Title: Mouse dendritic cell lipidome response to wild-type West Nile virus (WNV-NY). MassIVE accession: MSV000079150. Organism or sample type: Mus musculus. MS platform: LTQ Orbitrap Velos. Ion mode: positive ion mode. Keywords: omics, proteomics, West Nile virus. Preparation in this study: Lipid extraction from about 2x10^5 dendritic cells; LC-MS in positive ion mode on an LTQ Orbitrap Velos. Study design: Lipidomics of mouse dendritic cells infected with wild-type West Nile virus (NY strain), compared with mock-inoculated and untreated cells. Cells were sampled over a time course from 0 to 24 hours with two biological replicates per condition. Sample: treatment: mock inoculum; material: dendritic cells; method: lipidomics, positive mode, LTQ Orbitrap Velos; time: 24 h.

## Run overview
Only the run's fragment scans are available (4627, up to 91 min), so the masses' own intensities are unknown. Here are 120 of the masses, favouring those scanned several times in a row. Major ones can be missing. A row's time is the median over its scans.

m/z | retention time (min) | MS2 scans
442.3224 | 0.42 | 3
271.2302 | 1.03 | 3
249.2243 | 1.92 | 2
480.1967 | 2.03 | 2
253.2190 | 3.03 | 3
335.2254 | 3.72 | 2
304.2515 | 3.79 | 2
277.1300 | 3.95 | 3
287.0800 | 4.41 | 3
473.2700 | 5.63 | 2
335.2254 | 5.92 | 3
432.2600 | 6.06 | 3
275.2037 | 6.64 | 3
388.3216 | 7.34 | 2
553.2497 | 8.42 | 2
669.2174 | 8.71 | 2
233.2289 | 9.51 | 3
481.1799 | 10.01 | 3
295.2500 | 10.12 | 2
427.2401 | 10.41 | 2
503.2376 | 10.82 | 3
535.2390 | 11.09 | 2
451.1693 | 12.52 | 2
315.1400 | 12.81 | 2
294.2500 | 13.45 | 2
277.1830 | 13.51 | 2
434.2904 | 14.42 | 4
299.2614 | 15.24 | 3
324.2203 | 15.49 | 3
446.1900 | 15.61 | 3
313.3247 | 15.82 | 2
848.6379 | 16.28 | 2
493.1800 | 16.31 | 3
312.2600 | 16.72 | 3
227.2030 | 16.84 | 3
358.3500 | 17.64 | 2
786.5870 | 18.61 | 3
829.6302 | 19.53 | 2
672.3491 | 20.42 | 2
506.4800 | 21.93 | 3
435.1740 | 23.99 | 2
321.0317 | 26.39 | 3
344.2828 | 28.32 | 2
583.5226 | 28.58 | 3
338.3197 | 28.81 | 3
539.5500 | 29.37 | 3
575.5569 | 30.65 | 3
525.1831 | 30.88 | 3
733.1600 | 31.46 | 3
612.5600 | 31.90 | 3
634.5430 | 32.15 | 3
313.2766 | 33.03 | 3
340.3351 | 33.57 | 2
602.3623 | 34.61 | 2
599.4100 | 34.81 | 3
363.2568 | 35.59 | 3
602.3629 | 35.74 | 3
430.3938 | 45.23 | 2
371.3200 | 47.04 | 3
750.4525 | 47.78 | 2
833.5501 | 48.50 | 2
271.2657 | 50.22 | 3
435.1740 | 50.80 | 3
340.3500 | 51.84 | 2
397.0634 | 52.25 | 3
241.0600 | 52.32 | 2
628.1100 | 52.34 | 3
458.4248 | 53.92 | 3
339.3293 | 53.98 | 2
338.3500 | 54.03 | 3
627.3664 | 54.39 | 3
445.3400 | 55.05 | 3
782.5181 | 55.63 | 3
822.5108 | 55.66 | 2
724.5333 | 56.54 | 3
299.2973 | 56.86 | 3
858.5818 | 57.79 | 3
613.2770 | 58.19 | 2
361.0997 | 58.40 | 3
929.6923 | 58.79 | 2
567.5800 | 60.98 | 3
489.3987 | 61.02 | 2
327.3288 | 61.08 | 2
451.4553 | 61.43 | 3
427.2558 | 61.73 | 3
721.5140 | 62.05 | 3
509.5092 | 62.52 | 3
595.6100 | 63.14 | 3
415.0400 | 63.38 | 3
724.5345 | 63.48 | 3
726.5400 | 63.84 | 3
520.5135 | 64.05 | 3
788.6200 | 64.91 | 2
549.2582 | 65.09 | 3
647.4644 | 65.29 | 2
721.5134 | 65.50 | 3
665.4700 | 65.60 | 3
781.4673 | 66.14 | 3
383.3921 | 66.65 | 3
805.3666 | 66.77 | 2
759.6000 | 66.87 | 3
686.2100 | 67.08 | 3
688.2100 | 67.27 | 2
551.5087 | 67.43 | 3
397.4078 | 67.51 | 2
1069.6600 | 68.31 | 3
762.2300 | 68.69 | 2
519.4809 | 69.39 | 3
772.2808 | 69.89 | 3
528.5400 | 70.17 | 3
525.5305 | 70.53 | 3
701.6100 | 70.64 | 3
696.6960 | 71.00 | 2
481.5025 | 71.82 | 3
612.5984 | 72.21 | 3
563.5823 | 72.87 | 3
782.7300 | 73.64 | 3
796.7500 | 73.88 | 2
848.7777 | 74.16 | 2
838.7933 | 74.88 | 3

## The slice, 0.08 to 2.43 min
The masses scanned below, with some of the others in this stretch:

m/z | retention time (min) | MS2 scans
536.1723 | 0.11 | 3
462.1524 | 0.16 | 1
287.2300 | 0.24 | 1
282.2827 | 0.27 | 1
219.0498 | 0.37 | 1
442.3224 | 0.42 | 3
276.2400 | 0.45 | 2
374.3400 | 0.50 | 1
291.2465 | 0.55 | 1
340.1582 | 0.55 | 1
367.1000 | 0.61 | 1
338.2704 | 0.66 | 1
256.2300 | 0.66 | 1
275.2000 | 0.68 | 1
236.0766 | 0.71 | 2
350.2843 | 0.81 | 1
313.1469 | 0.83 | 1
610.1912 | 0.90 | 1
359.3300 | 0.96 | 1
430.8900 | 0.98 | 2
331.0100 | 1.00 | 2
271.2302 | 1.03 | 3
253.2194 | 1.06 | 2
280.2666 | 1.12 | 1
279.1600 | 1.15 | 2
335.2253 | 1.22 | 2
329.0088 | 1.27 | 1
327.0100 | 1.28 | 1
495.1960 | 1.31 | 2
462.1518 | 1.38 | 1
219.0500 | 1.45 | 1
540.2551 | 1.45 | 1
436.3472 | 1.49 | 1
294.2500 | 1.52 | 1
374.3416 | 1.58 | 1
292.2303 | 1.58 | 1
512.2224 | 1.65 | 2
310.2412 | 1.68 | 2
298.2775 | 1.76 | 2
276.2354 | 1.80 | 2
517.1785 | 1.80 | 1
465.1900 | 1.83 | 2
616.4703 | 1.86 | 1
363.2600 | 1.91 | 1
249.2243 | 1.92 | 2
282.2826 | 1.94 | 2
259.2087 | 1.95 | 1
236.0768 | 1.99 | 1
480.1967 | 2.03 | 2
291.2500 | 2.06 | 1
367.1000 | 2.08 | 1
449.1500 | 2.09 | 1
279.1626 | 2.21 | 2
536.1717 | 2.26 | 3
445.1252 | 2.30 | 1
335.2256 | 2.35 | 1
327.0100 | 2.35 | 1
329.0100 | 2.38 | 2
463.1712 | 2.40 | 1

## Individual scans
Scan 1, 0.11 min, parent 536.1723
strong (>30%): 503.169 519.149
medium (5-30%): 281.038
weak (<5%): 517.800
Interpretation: Likely siloxane background ion. A better scan would help confirm this. (p = 0.93)

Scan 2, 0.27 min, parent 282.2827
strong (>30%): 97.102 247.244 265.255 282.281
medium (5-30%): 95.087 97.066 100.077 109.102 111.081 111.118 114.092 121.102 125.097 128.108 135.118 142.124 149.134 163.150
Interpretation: Neutral losses: NH3 to 265.255, H2O + NH3 to 247.244. Tentatively the lipid FA 18:1 amide (C18H35NO, [M+H]+). (p = 0.53)

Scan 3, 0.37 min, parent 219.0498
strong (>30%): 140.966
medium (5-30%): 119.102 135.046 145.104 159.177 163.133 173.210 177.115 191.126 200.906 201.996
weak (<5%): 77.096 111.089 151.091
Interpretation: Tentative composition C12H11O2S+. A better scan would help confirm this. Much of the strong signal is not assigned to this ion.

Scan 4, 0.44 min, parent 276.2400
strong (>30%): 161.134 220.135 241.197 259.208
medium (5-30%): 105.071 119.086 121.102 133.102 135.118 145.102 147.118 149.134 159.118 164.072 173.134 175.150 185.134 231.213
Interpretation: Formula: undetermined. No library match.

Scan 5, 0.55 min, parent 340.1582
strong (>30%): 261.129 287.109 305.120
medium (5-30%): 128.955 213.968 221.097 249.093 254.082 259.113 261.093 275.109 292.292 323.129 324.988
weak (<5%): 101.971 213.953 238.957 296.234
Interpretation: Neutral losses: H2O + NH3 to 305.120, C3H9NO2 to 249.093. Tentative composition C20H22NO4+. (p = 0.51)

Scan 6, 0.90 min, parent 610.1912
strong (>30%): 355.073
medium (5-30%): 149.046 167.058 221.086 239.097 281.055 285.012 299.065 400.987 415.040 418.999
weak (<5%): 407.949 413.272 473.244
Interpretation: Likely siloxane background ion. (p = 0.95)

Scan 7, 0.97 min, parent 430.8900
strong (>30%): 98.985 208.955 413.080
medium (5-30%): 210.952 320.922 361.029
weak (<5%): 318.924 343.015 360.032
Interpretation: Likely inorganic or metal-containing ion. (p = 0.80)

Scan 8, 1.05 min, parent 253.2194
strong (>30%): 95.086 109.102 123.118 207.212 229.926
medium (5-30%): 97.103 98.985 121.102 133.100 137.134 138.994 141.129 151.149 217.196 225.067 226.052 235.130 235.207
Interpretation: Tentative composition C16H29O2+. (p = 0.56)

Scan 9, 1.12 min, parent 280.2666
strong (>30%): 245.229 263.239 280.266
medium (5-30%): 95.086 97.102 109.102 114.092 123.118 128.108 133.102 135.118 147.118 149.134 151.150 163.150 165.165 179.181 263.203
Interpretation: Neutral losses: NH3 to 263.239, H2O + NH3 to 245.229. Probably FA 18:2 amide, C18H33NO, as [M+H]+. (p = 0.79)

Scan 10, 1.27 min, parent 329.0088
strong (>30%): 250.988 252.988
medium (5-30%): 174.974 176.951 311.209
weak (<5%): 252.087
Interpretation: Likely inorganic or metal-containing ion. A better scan would help confirm this. (p = 0.78)

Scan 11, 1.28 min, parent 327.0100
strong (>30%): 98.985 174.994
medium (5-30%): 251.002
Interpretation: Tentative composition C9H19Cl3O4P+. (p = 0.88) Class: Organic phosphoric acids and derivatives.

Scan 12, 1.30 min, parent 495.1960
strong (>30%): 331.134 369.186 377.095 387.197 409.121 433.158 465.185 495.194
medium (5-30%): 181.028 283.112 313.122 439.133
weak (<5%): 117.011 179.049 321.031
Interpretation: Neutral losses: CH2O to 465.185. Candidate ion formulas, none certain: C21H37O9P2+ 0.67. If right, neutral C21H36O9P2, [M+H]+. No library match.

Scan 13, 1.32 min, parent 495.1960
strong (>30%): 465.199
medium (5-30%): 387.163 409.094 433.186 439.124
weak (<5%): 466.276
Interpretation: Candidate ion formulas, none certain: C30H27N2O5+ 0.18. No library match.

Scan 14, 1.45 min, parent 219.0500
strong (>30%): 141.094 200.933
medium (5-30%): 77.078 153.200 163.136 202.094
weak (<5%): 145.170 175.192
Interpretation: Tentative composition C12H11O2S+. A better scan would help confirm this. Much of the strong signal is not assigned to this ion.

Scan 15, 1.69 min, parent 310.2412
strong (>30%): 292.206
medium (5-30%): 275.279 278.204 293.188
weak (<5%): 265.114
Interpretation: Tentative composition C18H32NO3+. Another ion of the same compound would help confirm this. (p = 0.87)

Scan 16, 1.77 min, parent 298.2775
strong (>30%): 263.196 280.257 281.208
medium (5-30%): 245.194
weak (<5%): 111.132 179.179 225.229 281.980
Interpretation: The ion is C18H36NO2+. A better scan would help confirm this. Much of the strong signal is not assigned to this ion.

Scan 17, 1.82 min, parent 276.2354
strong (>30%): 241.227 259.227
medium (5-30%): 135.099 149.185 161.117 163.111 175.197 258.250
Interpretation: The ion is C18H30NO+. A better scan would help confirm this.

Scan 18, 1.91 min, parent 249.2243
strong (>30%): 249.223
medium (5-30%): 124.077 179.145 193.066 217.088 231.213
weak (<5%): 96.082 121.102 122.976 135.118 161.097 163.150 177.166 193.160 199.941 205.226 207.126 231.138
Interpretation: Neutral losses: H2O to 231.213. Tentative composition C17H29O+. A better scan would help confirm this.

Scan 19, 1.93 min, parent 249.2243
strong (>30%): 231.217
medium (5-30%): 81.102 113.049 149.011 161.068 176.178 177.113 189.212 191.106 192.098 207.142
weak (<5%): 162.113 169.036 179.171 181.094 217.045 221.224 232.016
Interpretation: Tentative composition C17H29O+. A better scan would help confirm this.

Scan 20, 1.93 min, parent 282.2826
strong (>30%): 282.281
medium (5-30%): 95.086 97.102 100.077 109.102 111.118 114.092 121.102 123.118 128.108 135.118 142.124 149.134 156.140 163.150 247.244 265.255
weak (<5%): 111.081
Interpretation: Neutral losses: NH3 to 265.255, H2O + NH3 to 247.244. Tentatively the lipid FA 18:1 amide (C18H35NO, [M+H]+). (p = 0.53)

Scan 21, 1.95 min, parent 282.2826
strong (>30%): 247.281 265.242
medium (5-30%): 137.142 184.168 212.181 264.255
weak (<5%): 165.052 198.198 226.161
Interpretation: The ion is C18H36NO+. A better scan would help confirm this.

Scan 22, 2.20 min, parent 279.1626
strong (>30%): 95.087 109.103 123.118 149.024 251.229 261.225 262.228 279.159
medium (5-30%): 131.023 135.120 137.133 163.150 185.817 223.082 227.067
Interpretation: C16H23O4+; most likely C16H22O4 as [M+H]+. No structure assigned. A better scan would help confirm this. (p = 0.80)

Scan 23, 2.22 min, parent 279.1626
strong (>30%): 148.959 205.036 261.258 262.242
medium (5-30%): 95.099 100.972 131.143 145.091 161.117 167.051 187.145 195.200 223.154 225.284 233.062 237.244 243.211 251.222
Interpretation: Tentative composition C16H23O4+. A better scan would help confirm this. Much of the strong signal is not assigned to this ion.

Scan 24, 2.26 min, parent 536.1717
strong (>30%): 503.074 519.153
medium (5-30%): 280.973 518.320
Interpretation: Likely siloxane background ion. A better scan would help confirm this. (p = 0.93)

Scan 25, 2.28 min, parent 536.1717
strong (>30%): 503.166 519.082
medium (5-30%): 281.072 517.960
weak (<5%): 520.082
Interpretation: Likely siloxane background ion. A better scan would help confirm this. (p = 0.93)

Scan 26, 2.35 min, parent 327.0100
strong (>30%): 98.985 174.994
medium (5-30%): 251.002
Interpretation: Tentative composition C9H19Cl3O4P+.

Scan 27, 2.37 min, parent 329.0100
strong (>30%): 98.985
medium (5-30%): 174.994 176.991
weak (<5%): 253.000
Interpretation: Likely inorganic or metal-containing ion. A better scan would help confirm this. (p = 0.55)

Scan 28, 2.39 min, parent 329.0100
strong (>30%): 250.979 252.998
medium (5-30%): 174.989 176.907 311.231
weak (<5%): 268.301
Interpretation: Likely inorganic or metal-containing ion. A better scan would help confirm this. (p = 0.58)

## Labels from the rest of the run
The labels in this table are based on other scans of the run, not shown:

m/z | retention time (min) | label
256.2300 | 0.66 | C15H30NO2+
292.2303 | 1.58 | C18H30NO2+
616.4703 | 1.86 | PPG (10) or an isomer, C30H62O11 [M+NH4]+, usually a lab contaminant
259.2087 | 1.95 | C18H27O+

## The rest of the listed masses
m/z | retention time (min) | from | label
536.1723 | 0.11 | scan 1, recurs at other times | probably a siloxane background ion (perhaps background, or a peak's tail)
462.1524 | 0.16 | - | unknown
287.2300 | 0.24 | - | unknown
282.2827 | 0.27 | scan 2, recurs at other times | tentatively FA 18:1 amide, C18H35NO [M+H]+, usually a lab contaminant (perhaps background, or a peak's tail)
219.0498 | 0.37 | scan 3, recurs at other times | tentatively C12H11O2S+ (the spectrum may be mixed) (perhaps background, or a peak's tail)
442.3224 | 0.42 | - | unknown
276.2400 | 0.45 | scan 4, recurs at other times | unknown (perhaps background, or a peak's tail)
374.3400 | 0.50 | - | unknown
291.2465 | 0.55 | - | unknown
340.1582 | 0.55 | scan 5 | tentatively C20H22NO4+
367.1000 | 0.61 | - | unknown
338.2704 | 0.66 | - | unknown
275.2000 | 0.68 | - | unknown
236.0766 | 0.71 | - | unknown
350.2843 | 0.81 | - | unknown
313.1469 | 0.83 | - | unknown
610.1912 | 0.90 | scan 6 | probably a siloxane background ion
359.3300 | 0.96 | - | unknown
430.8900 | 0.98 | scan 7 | probably an inorganic or metal-containing ion
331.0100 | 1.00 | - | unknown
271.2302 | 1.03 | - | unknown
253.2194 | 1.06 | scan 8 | tentatively C16H29O2+
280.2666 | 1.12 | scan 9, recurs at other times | likely FA 18:2 amide, C18H33NO [M+H]+ (perhaps background, or a peak's tail)
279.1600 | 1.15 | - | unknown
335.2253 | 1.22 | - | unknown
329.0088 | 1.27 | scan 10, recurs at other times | probably an inorganic or metal-containing ion (perhaps background, or a peak's tail)
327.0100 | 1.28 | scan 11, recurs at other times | tentatively C9H19Cl3O4P+ (perhaps background, or a peak's tail)
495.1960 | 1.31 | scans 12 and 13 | unknown
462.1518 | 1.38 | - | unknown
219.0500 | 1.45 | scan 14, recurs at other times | tentatively C12H11O2S+ (the spectrum may be mixed) (perhaps background, or a peak's tail)
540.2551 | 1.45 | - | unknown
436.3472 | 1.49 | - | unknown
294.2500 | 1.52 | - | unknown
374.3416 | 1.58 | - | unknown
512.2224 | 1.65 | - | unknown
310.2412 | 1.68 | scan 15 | tentatively C18H32NO3+
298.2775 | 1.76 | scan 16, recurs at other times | probably C18H36NO2+ (the spectrum may be mixed) (perhaps background, or a peak's tail)
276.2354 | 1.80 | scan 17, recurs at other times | probably C18H30NO+ (perhaps background, or a peak's tail)
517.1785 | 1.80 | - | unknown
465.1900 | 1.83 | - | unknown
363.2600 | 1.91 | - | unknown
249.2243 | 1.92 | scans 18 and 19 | tentatively C17H29O+
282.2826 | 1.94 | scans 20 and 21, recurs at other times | tentatively FA 18:1 amide, C18H35NO [M+H]+, usually a lab contaminant (perhaps background, or a peak's tail)
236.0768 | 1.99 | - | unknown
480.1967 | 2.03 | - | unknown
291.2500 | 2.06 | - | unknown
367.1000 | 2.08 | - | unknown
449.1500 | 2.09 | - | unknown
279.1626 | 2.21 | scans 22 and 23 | probably C16H22O4 [M+H]+
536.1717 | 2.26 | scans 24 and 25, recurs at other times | probably a siloxane background ion (perhaps background, or a peak's tail)
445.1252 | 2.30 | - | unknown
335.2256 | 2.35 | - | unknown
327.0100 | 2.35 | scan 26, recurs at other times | tentatively C9H19Cl3O4P+ (perhaps background, or a peak's tail)
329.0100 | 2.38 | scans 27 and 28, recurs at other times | probably an inorganic or metal-containing ion (perhaps background, or a peak's tail)
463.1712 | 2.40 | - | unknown